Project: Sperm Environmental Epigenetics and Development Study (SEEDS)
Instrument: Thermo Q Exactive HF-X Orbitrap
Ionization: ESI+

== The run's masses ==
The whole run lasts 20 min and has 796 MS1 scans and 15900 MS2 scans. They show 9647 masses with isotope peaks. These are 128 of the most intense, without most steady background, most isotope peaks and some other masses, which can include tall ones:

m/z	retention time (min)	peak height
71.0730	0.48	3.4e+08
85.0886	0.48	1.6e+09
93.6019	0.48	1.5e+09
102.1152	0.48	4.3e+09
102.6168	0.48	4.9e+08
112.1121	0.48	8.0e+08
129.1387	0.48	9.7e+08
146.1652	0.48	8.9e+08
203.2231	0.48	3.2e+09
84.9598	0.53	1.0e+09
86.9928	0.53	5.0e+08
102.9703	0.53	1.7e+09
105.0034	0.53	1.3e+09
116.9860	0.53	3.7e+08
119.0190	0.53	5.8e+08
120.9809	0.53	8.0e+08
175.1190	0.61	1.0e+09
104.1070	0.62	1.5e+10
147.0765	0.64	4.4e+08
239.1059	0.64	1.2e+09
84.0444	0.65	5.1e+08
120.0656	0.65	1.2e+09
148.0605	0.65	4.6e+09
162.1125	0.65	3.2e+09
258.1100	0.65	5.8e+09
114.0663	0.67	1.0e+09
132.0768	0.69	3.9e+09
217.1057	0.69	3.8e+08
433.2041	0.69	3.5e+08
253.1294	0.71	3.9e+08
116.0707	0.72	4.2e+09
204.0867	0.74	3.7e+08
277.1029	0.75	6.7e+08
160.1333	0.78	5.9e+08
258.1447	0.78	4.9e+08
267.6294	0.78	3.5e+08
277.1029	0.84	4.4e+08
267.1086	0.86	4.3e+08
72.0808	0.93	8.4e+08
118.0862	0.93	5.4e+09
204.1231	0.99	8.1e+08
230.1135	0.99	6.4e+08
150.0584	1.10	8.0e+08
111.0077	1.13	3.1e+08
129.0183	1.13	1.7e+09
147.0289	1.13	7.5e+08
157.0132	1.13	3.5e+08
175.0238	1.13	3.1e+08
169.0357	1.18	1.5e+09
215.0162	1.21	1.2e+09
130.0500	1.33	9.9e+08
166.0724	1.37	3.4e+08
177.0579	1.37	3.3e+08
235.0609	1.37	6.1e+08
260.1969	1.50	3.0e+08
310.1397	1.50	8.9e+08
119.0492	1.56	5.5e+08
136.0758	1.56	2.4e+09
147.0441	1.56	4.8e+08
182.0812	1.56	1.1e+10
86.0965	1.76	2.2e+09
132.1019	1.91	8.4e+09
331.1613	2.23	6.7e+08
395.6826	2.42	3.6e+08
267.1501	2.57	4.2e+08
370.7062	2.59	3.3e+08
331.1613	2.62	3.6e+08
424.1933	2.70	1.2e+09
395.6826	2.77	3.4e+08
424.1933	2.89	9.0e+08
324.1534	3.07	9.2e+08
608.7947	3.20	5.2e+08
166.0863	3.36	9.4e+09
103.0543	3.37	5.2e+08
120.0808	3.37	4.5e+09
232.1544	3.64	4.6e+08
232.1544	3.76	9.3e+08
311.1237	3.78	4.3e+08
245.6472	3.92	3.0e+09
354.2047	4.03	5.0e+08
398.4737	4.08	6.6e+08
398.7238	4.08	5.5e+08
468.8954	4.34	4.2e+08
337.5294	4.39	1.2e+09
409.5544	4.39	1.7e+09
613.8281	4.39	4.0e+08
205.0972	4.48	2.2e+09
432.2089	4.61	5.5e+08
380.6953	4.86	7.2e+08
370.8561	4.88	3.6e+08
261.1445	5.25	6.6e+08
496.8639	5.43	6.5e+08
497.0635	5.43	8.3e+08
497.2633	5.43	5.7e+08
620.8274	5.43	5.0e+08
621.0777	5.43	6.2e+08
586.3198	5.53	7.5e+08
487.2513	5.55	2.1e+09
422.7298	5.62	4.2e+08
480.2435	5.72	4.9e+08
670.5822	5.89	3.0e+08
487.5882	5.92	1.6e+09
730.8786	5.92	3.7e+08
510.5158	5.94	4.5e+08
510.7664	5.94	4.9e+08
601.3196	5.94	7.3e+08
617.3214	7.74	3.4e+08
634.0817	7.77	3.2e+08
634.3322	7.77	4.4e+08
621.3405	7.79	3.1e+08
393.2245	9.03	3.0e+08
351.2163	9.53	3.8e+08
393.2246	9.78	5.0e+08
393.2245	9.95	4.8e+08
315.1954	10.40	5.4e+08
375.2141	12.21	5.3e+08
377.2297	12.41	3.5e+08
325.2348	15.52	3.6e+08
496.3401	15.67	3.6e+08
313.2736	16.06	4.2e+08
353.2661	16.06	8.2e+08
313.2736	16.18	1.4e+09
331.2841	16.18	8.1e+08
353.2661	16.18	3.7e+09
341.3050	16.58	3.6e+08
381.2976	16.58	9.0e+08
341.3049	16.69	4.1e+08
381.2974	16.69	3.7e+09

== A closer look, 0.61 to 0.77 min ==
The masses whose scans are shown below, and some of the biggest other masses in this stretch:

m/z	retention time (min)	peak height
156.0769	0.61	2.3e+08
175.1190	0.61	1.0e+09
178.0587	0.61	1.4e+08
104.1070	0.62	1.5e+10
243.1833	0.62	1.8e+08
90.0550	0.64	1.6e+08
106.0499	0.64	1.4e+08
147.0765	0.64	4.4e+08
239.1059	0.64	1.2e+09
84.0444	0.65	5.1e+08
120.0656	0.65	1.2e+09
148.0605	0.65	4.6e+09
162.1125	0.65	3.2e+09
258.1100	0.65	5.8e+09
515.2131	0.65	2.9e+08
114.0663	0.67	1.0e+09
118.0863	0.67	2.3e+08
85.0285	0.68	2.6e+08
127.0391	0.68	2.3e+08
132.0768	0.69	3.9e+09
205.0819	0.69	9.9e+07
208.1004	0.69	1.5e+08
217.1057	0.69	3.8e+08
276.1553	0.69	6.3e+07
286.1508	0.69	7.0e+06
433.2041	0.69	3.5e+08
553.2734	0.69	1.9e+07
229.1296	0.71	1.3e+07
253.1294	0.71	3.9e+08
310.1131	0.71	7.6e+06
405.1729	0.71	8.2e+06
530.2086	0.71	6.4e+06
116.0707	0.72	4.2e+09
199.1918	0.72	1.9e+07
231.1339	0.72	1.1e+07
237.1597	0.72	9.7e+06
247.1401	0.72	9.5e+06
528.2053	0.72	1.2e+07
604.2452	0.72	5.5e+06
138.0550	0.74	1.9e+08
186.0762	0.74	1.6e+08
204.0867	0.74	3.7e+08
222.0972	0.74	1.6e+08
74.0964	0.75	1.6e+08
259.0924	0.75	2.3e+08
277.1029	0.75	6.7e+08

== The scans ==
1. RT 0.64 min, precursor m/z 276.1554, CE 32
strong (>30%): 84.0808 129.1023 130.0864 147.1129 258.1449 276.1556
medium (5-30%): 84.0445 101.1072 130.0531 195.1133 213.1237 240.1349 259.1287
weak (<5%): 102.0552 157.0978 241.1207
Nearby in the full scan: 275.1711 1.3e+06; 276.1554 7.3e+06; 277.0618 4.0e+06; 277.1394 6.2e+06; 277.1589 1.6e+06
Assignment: Ion formula C11H22N3O5+; adduct and structure open. Class: Carboxylic acids and derivatives.
Fragment ions:
- 276.1556 C11H22N3O5+ precursor
- 259.1287 C11H19N2O5+ (loss of NH3)
- 258.1449 C11H20N3O4+ (loss of H2O)
- 240.1349 C11H18N3O3+ (loss of 2 H2O)
- 213.1237 C10H17N2O3+ (loss of CH5NO2)
- 195.1133 C10H15N2O2+
- 147.1129 C6H15N2O2+ (loss of C5H7NO3)
- 130.0864 C6H12NO2+ (loss of C5H10N2O3)
- 130.0531 C8H6N2+•
- 129.1023 C6H13N2O+ (loss of C5H9NO4)
- 102.0552 C4H8NO2+ (loss of C7H14N2O3)
- 101.1072 C5H13N2+ (loss of C6H9NO5)
- 84.0808 C5H10N+ (loss of C6H12N2O5)
- 84.0445 C4H6NO+ (loss of C7H16N2O4)

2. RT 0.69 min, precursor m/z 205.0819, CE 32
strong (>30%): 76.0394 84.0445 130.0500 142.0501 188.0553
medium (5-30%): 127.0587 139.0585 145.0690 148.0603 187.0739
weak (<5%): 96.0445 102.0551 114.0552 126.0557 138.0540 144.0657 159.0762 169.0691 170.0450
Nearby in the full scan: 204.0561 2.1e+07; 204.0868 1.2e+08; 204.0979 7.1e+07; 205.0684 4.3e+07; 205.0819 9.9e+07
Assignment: Ion C7H13N2O5+, likely [M+H]+ of C7H12N2O5; structure open. Class: Carboxylic acids and derivatives.
Fragment ions:
- 188.0553 C7H10NO5+ (loss of NH3)
- 170.0450 C7H8NO4+ (loss of H2O + NH3)
- 159.0762 C6H11N2O3+ (loss of CH2O2)
- 148.0603 C5H10NO4+ (loss of C2H3NO)
- 142.0501 C6H8NO3+ (loss of CH5NO2)
- 130.0500 C5H8NO3+ (loss of C2H5NO2)
- 102.0551 C4H8NO2+ (loss of C3H5NO3)
- 84.0445 C4H6NO+ (loss of C3H7NO4)
- 76.0394 C2H6NO2+ (loss of C5H7NO3)
Structure candidates for C7H12N2O5 [M+H]+, most likely first:
- Glutamylglycine, NC(CCC(=O)NCC(=O)O)C(=O)O: 0.24
- glycyl-glutamate, NCC(=O)NC(CCC(=O)O)C(=O)O: 0.09
- not listed: 0.67

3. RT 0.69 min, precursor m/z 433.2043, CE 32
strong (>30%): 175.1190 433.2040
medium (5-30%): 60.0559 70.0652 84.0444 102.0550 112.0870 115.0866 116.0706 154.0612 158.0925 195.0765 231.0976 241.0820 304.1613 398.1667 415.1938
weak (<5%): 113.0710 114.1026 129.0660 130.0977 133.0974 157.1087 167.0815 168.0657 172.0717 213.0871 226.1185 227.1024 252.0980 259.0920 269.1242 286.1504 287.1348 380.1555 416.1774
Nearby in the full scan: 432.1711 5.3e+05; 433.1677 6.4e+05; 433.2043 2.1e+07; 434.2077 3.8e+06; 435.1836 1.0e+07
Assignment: Ion C16H29N6O8+, likely [M+H]+ of C16H28N6O8; structure open. Class: Polypeptides.
Fragment ions:
- 433.2040 C16H29N6O8+ precursor
- 416.1774 C16H26N5O8+ (loss of NH3)
- 415.1938 C16H27N6O7+ (loss of H2O)
- 398.1667 C16H24N5O7+ (loss of H2O + NH3)
- 304.1613 C11H22N5O5+ (loss of C5H7NO3)
- 287.1348 C11H19N4O5+ (loss of C5H10N2O3)
- 252.0980 C11H14N3O4+ (loss of C5H15N3O4)
- 241.0820 C10H13N2O5+ (loss of C6H16N4O3)
- 231.0976 C9H15N2O5+
- 227.1024 C10H15N2O4+
- 213.0871 C9H13N2O4+
- 195.0765 C9H11N2O3+
- 175.1190 C6H15N4O2+
- 172.0717 C6H10N3O3+
- 168.0657 C8H10NO3+
- 167.0815 C8H11N2O2+
- 158.0925 C6H12N3O2+
- 154.0612 C6H8N3O2+
- 130.0977 C5H12N3O+
- 129.0660 C5H9N2O2+
- 116.0706 C5H10NO2+
- 115.0866 C5H11N2O+
- 113.0710 C5H9N2O+
- 112.0870 C5H10N3+
- 102.0550 C4H8NO2+
- 84.0444 C4H6NO+
- 70.0652 C4H8N+
Structure candidates for C16H28N6O8 [M+H]+, most likely first:
- glutamylglutamylarginine, NC(N)=NCCCC(NC(=O)C(CCC(=O)O)NC(=O)C(N)CCC(=O)O)C(=O)O: 0.43
- not listed: 0.57

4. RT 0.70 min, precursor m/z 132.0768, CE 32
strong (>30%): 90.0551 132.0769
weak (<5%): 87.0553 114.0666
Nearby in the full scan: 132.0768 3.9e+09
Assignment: Ion formula C4H10N3O2+; adduct and structure open. Class: Carboxylic acids and derivatives. Possibly formed in the source.
Fragment ions:
- 132.0769 C4H10N3O2+ precursor
- 90.0551 C3H8NO2+ (loss of CH2N2)

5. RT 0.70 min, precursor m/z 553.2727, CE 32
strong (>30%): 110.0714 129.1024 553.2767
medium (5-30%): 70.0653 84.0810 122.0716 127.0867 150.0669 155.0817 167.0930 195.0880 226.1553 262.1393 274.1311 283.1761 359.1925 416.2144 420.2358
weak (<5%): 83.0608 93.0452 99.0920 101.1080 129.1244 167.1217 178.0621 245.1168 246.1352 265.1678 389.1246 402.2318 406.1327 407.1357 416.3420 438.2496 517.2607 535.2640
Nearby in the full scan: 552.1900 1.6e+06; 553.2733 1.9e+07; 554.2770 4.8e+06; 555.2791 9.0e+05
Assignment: Ion C23H37N8O8+, likely [M+H]+ of C23H36N8O8; structure open. Class: Polypeptides.
Fragment ions:
- 553.2767 C23H37N8O8+ precursor
- 535.2640 C23H35N8O7+ (loss of H2O)
- 416.2144 C17H30N5O7+ (loss of C6H7N3O)
- 359.1925 C15H27N4O6+ (loss of C8H10N4O2)
- 262.1393 C10H20N3O5+
- 245.1168 C15H17O3+
- 226.1553 C11H20N3O2+
- 195.0880 C8H11N4O2+
- 178.0621 C8H8N3O2+
- 167.0930 C7H11N4O+
- 155.0817 C7H11N2O2+
- 150.0669 C7H8N3O+
- 129.1024 C6H13N2O+
- 127.0867 C6H11N2O+
- 122.0716 C6H8N3+
- 110.0714 C5H8N3+
- 99.0920 C5H11N2+
- 84.0810 C5H10N+
- 70.0653 C4H8N+

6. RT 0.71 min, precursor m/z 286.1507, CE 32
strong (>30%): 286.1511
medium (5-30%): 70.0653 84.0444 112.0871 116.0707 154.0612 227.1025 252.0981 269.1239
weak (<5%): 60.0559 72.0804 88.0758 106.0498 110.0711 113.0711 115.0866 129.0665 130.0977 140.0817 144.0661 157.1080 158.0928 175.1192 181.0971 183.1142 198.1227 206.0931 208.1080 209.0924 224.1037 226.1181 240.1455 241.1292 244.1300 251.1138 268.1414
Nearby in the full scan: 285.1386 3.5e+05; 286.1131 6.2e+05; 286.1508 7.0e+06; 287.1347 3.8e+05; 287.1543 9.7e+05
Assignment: Ion formula C11H20N5O4+; adduct and structure open. Class: Carboxylic acids and derivatives.
Fragment ions:
- 286.1511 C11H20N5O4+ precursor
- 269.1239 C11H17N4O4+ (loss of NH3)
- 268.1414 C11H18N5O3+ (loss of H2O)
- 251.1138 C11H15N4O3+ (loss of H2O + NH3)
- 244.1300 C10H18N3O4+ (loss of CH2N2)
- 241.1292 C10H17N4O3+ (loss of CH3NO)
- 240.1455 C10H18N5O2+ (loss of CH2O2)
- 227.1025 C10H15N2O4+ (loss of CH5N3)
- 226.1181 C10H16N3O3+ (loss of CH4N2O)
- 224.1037 C10H14N3O3+ (loss of CH6N2O)
- 209.0924 C10H13N2O3+ (loss of CH7N3O)
- 208.1080 C10H14N3O2+ (loss of CH6N2O2)
- 206.0931 C10H12N3O2+
- 181.0971 C9H13N2O2+ (loss of C2H7N3O2)
- 175.1192 C6H15N4O2+ (loss of C5H5NO2)
- 158.0928 C6H12N3O2+ (loss of C5H8N2O2)
- 157.1080 C6H13N4O+ (loss of C5H7NO3)
- 154.0612 C6H8N3O2+ (loss of C5H12N2O2)
- 144.0661 C6H10NO3+ (loss of C5H10N4O)
- 140.0817 C6H10N3O+ (loss of C5H10N2O3)
- 130.0977 C5H12N3O+ (loss of C6H8N2O3)
- 129.0665 C5H9N2O2+ (loss of C6H11N3O2)
- 116.0707 C5H10NO2+ (loss of C6H10N4O2)
- 115.0866 C5H11N2O+ (loss of C6H9N3O3)
- 113.0711 C5H9N2O+ (loss of C6H11N3O3)
- 112.0871 C5H10N3+ (loss of C6H10N2O4)
- 110.0711 C5H8N3+ (loss of C6H12N2O4)
- 106.0498 C3H8NO3+ (loss of C8H12N4O)
- 84.0444 C4H6NO+
- 72.0804 C4H10N+
- 70.0653 C4H8N+

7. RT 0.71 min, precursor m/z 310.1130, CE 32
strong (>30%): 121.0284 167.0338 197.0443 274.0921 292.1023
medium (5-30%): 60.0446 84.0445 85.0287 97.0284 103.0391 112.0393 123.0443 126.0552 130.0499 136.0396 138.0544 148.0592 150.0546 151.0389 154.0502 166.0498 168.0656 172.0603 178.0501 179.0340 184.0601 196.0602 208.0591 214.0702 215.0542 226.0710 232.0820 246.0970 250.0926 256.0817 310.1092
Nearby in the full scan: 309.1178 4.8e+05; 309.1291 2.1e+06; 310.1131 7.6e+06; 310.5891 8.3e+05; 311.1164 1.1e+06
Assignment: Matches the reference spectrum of N-acetylneuraminate. Formula C11H19NO9, ion [M+H]+, structure CC(O)=NC1C(O)CC(O)(C(=O)O)OC1C(O)C(O)CO. Ambiguous: Aceneuramic acid (CC(=O)NC(C(O)CC(=O)C(=O)O)C(O)C(O)C(O)CO) fits too.
Fragment ions:
- 292.1023 C11H18NO8+ (loss of H2O)
- 274.0921 C11H16NO7+ (loss of 2 H2O)
- 256.0817 C11H14NO6+ (loss of 3 H2O)
- 250.0926 C9H16NO7+ (loss of C2H4O2)
- 232.0820 C9H14NO6+ (loss of C2H6O3)
- 215.0542 C9H11O6+
- 214.0702 C9H12NO5+
- 197.0443 C9H9O5+
- 196.0602 C9H10NO4+
- 184.0601 C8H10NO4+
- 179.0340 C9H7O4+
- 178.0501 C9H8NO3+
- 172.0603 C7H10NO4+ (loss of C4H10O5)
- 168.0656 C8H10NO3+
- 167.0338 C8H7O4+
- 166.0498 C8H8NO3+
- 154.0502 C7H8NO3+
- 151.0389 C8H7O3+
- 150.0546 C8H8NO2+
- 138.0544 C7H8NO2+
- 136.0396 C7H6NO2+
- 130.0499 C5H8NO3+ (loss of C6H12O6)
- 126.0552 C6H8NO2+ (loss of C5H12O7)
- 123.0443 C7H7O2+
- 121.0284 C7H5O2+
- 112.0393 C5H6NO2+ (loss of C6H14O7)
- 103.0391 C4H7O3+
- 85.0287 C4H5O2+
- 84.0445 C4H6NO+
- 60.0446 C2H6NO+

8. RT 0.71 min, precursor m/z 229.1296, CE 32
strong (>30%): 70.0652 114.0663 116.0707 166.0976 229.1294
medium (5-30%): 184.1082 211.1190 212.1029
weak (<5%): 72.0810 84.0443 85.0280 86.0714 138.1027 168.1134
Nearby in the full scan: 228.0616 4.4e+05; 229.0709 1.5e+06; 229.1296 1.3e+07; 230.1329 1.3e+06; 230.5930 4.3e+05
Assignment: Level 2: N(delta)-(5-Methyl-4-oxo-2-imidazolin-2-yl)ornithine | C9H16N4O3 | [M+H]+ | CC1N=C(NCCCC(N)C(=O)O)NC1=O Could also be Cc1[nH]c(NCCCC(N)C(=O)O)nc1O.
Fragment ions:
- 229.1294 C9H17N4O3+ precursor
- 212.1029 C9H14N3O3+ (loss of NH3)
- 211.1190 C9H15N4O2+ (loss of H2O)
- 184.1082 C8H14N3O2+ (loss of CH3NO)
- 166.0976 C8H12N3O+ (loss of CH5NO2)
- 116.0707 C5H10NO2+ (loss of C4H7N3O)
- 114.0663 C4H8N3O+ (loss of C5H9NO2)
- 86.0714 C3H8N3+ (loss of C6H9NO3)
- 70.0652 C4H8N+ (loss of C5H9N3O3)

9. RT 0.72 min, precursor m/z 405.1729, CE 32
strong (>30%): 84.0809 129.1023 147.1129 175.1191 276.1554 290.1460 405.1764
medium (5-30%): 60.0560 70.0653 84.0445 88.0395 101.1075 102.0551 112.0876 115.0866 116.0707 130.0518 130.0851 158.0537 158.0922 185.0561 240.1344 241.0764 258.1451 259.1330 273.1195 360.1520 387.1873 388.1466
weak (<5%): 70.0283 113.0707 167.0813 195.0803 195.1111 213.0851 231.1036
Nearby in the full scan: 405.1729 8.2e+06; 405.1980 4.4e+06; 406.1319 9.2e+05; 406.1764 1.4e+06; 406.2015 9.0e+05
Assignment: Ranked ion formulas (unconfirmed): C14H25N6O8+, score 0.86. The first would be C14H24N6O8 as [M+H]+. If C14H25N6O8+: peaks explained: 388.1466 C14H22N5O8+, 360.1520 C13H22N5O7+, 290.1460 C10H20N5O5+, 276.1554 C11H22N3O5+, 273.1195 C10H17N4O5+, 258.1451 C11H20N3O4+, 240.1344 C11H18N3O3+, 185.0561 C7H9N2O4+, 175.1191 C6H15N4O2+, 158.0922 C6H12N3O2+, 147.1129 C6H15N2O2+, 129.1023 C6H13N2O+, 116.0707 C5H10NO2+, 115.0866 C5H11N2O+, 112.0876 C5H10N3+, 102.0551 C4H8NO2+, 101.1075 C5H13N2+, 88.0395 C3H6NO2+, 84.0809 C5H10N+, 84.0445 C4H6NO+, 70.0653 C4H8N+. Mass differences fit NH3 to 388.1466.

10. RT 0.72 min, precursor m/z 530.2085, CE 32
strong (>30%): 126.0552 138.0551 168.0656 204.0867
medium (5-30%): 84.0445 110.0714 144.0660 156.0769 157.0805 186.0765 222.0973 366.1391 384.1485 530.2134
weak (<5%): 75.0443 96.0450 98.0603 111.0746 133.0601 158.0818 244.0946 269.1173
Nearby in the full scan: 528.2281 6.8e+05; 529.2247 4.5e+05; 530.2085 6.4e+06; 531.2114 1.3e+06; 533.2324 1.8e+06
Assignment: Ion C20H36NO15+, likely [M+H]+ of C20H35NO15; structure open. Class: Organooxygen compounds.
Fragment ions:
- 530.2134 C20H36NO15+ precursor
- 366.1391 C14H24NO10+ (loss of C6H12O5)
- 222.0973 C8H16NO6+
- 204.0867 C8H14NO5+
- 186.0765 C8H12NO4+
- 168.0656 C8H10NO3+
- 144.0660 C6H10NO3+
- 138.0551 C7H8NO2+
- 126.0552 C6H8NO2+
- 84.0445 C4H6NO+
- 75.0443 C3H7O2+
Structure candidates for C20H35NO15 [M+H]+, most likely first:
- Glycan Le-X Trisaccharide, CC(=O)NC1C(O)OC(CO)C(OC2OC(CO)C(O)C(O)C2O)C1OC1OC(C)C(O)C(O)C1O: 0.10
- globo-H, CC(=O)NC1C(O)OC(CO)C(O)C1OC1OC(CO)C(O)C(O)C1OC1OC(C)C(O)C(O)C1O: 0.07
- Lewis X Trisaccharide, CC(=O)NC(C=O)C(OC1OC(C)C(O)C(O)C1O)C(OC1OC(CO)C(O)C(O)C1O)C(O)CO: 0.05
- Glycan Le-A Trisaccharide, CC(=O)NC1C(O)OC(CO)C(OC2OC(C)C(O)C(O)C2O)C1OC1OC(CO)C(O)C(O)C1O: 0.04
- CC(=O)NC(C=O)C(OC1OC(CO)C(O)C(O)C1O)C(OC1OC(C)C(O)C(O)C1O)C(O)CO: 0.03
- not listed: 0.71

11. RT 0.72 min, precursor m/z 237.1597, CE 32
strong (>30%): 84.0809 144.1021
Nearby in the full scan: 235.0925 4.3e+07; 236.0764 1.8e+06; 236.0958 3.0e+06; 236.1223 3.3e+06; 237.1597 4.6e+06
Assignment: Ion formula C13H21N2O2+; adduct and structure open.
Fragment ions:
- 144.1021 C7H14NO2+ (loss of C6H7N)
- 84.0809 C5H10N+ (loss of C8H11NO2)

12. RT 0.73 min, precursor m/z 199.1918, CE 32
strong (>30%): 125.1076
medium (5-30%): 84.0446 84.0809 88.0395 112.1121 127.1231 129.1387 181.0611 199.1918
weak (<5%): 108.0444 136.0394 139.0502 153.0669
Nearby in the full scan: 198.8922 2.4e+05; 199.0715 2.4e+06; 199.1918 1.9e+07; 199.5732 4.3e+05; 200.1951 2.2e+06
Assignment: [M+H]+ of C10H22N4; best candidate, uncertain: 3-[4-(3-aminopropylamino)butylamino]propanenitrile, N#CCCNCCCCNCCCN. Class: Organonitrogen compounds.
Fragment ions:
- 199.1918 C10H23N4+ precursor
- 129.1387 C7H17N2+ (loss of C3H6N2)
- 127.1231 C7H15N2+ (loss of C3H8N2)
- 125.1076 C7H13N2+ (loss of C3H10N2)
- 112.1121 C7H14N+ (loss of C3H9N3)
- 84.0809 C5H10N+ (loss of C5H13N3)
Structure candidates for C10H22N4 [M+H]+, most likely first:
- 3-[4-(3-aminopropylamino)butylamino]propanenitrile, N#CCCNCCCCNCCCN: 0.59
- not listed: 0.41

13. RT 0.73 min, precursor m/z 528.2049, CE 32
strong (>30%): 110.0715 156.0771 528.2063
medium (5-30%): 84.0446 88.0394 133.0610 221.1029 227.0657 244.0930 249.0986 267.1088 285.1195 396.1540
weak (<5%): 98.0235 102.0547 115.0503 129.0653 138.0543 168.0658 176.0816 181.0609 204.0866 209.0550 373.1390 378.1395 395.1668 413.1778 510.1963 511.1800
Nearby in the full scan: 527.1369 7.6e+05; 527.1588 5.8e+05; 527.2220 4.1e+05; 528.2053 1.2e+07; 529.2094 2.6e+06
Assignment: Ion C20H30N7O10+, likely [M+H]+ of C20H29N7O10; structure open. Class: Polypeptides.
Fragment ions:
- 528.2063 C20H30N7O10+ precursor
- 285.1195 C11H17N4O5+
- 267.1088 C11H15N4O4+
- 249.0986 C11H13N4O3+
- 244.0930 C9H14N3O5+
- 227.0657 C9H11N2O5+
- 204.0866 C8H14NO5+
- 156.0771 C6H10N3O2+
- 138.0543 C7H8NO2+
- 133.0610 C4H9N2O3+
- 110.0715 C5H8N3+
- 88.0394 C3H6NO2+
- 84.0446 C4H6NO+
Structure candidates for C20H29N7O10 [M+H]+, most likely first:
- NC(=O)CCC(NC(=O)C(N)CC(=O)O)C(=O)NC(CCC(=O)O)C(=O)NC(Cc1cnc[nH]1)C(=O)O (in silico): 0.21
- not listed: 0.79

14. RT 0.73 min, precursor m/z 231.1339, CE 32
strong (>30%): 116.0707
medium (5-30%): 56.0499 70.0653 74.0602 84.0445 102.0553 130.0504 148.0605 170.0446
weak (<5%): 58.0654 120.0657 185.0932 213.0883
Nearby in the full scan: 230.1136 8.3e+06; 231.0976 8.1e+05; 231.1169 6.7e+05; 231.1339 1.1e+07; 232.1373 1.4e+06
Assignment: Ion formula C10H19N2O4+; adduct and structure open. Class: Carboxylic acids and derivatives.
Fragment ions:
- 148.0605 C5H10NO4+ (loss of C5H9N)
- 130.0504 C5H8NO3+ (loss of C5H11NO)
- 116.0707 C5H10NO2+ (loss of C5H9NO2)
- 102.0553 C4H8NO2+ (loss of C6H11NO2)
- 84.0445 C4H6NO+ (loss of C6H13NO3)
- 74.0602 C3H8NO+ (loss of C7H11NO3)
- 70.0653 C4H8N+ (loss of C6H11NO4)
- 56.0499 C3H6N+ (loss of C7H13NO4)

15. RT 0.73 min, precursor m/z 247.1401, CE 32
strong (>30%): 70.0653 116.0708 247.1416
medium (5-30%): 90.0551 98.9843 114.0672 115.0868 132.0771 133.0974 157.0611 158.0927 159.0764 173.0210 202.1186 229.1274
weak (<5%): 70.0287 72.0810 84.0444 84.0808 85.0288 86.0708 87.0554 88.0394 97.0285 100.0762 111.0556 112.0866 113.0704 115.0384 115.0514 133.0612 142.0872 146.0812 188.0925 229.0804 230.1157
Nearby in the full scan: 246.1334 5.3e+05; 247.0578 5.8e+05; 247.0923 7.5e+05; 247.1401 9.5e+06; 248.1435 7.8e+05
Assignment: Ion C9H19N4O4+, likely [M+H]+ of C9H18N4O4; structure open. Class: Carboxylic acids and derivatives.
Fragment ions:
- 247.1416 C9H19N4O4+ precursor
- 202.1186 C8H16N3O3+ (loss of CH3NO)
- 188.0925 C8H14NO4+ (loss of CH5N3)
- 159.0764 C6H11N2O3+ (loss of C3H8N2O)
- 158.0927 C6H12N3O2+ (loss of C3H7NO2)
- 157.0611 C6H9N2O3+ (loss of C3H10N2O)
- 146.0812 C6H12NO3+ (loss of C3H7N3O)
- 142.0872 C7H12NO2+ (loss of C2H7N3O2)
- 133.0974 C5H13N2O2+ (loss of C4H6N2O2)
- 133.0612 C4H9N2O3+ (loss of C5H10N2O)
- 132.0771 C4H10N3O2+ (loss of C5H9NO2)
- 116.0708 C5H10NO2+ (loss of C4H9N3O2)
- 115.0868 C5H11N2O+ (loss of C4H8N2O3)
- 115.0384 C5H7O3+ (loss of C4H12N4O)
- 112.0866 C5H10N3+ (loss of C4H9NO4)
- 111.0556 C5H7N2O+ (loss of C4H12N2O3)
- 100.0762 C5H10NO+ (loss of C4H9N3O3)
- 97.0285 C5H5O2+ (loss of C4H14N4O2)
- 90.0551 C3H8NO2+ (loss of C6H11N3O2)
- 88.0394 C3H6NO2+ (loss of C6H13N3O2)
- 87.0554 C3H7N2O+ (loss of C6H12N2O3)
- 85.0288 C4H5O2+ (loss of C5H14N4O2)
- 72.0810 C4H10N+ (loss of C5H9N3O4)
- 70.0653 C4H8N+ (loss of C5H11N3O4)

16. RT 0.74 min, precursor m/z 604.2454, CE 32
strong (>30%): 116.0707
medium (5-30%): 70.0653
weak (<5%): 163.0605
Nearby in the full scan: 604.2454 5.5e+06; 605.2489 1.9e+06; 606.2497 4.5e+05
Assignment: Ranked ion formulas (unconfirmed): C23H42NO17+, score 0.85. If C23H42NO17+: assigned product ions: 116.0707 C5H10NO2+, 70.0653 C4H8N+.

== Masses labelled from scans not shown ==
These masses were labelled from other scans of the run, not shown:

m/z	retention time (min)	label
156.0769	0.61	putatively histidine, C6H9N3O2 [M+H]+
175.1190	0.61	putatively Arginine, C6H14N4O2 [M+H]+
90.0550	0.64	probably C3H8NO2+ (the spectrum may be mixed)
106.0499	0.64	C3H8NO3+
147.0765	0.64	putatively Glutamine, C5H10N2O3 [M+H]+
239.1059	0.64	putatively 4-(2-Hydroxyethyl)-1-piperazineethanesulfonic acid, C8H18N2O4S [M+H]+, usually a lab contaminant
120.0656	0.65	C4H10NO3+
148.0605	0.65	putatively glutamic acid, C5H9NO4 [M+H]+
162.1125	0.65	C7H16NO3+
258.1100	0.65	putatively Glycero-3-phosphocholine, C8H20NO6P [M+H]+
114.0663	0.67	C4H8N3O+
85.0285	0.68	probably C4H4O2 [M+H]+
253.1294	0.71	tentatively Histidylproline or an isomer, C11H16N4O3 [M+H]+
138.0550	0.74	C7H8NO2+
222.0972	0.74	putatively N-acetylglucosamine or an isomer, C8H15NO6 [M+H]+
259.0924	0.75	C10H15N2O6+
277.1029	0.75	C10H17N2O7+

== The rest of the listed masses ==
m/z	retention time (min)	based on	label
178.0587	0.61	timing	probably [M+Na]+ of the molecule that gives 156.0769 (putatively histidine)
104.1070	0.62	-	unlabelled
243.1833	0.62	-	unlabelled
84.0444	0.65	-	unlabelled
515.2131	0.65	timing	probably [2M+H]+ of the molecule that gives 258.1100 (putatively Glycero-3-phosphocholine)
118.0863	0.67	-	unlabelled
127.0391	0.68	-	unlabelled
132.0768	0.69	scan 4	C4H10N3O2+
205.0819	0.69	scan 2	probably C7H12N2O5 [M+H]+
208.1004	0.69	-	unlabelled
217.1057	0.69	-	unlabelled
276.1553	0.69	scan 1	C11H22N3O5+
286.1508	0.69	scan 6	C11H20N5O4+
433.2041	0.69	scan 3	probably C16H28N6O8 [M+H]+
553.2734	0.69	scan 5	probably C23H36N8O8 [M+H]+
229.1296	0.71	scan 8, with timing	putatively N(delta)-(5-Methyl-4-oxo-2-imidazolin-2-yl)ornithine or an isomer, C9H16N4O3 [M+H]+, though it may just be [M+H-H2O]+ of the molecule that gives 247.1401 (C9H18N4O4)
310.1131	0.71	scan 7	putatively N-acetylneuraminate or an isomer, C11H19NO9 [M+H]+
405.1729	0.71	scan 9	unlabelled
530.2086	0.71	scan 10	probably C20H35NO15 [M+H]+
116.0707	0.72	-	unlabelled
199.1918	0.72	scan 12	tentatively 3-[4-(3-aminopropylamino)butylamino]propanenitrile, C10H22N4 [M+H]+
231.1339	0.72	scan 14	C10H19N2O4+
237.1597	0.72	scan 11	C13H21N2O2+
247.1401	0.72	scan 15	probably C9H18N4O4 [M+H]+
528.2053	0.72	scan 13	probably C20H29N7O10 [M+H]+
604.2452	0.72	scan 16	unlabelled
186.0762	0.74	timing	probably [M+H-2H2O]+ of the molecule that gives 222.0972 (putatively N-acetylglucosamine or an isomer)
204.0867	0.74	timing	probably [M+H-H2O]+ of the molecule that gives 222.0972 (putatively N-acetylglucosamine or an isomer)
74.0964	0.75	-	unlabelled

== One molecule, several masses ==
- At 0.61 min, 2 masses probably come from one molecule, putatively histidine (C6H9N3O2): 156.0769 [M+H]+ and 178.0587 [M+Na]+.
- At 0.65 min, 2 masses probably come from one molecule, putatively Glycero-3-phosphocholine (C8H20NO6P): 258.1100 [M+H]+ and 515.2131 [2M+H]+.
- At 0.74 min, 3 masses probably come from one molecule, putatively N-acetylglucosamine or an isomer (C8H15NO6): 222.0972 [M+H]+, 204.0867 [M+H-H2O]+ and 186.0762 [M+H-2H2O]+.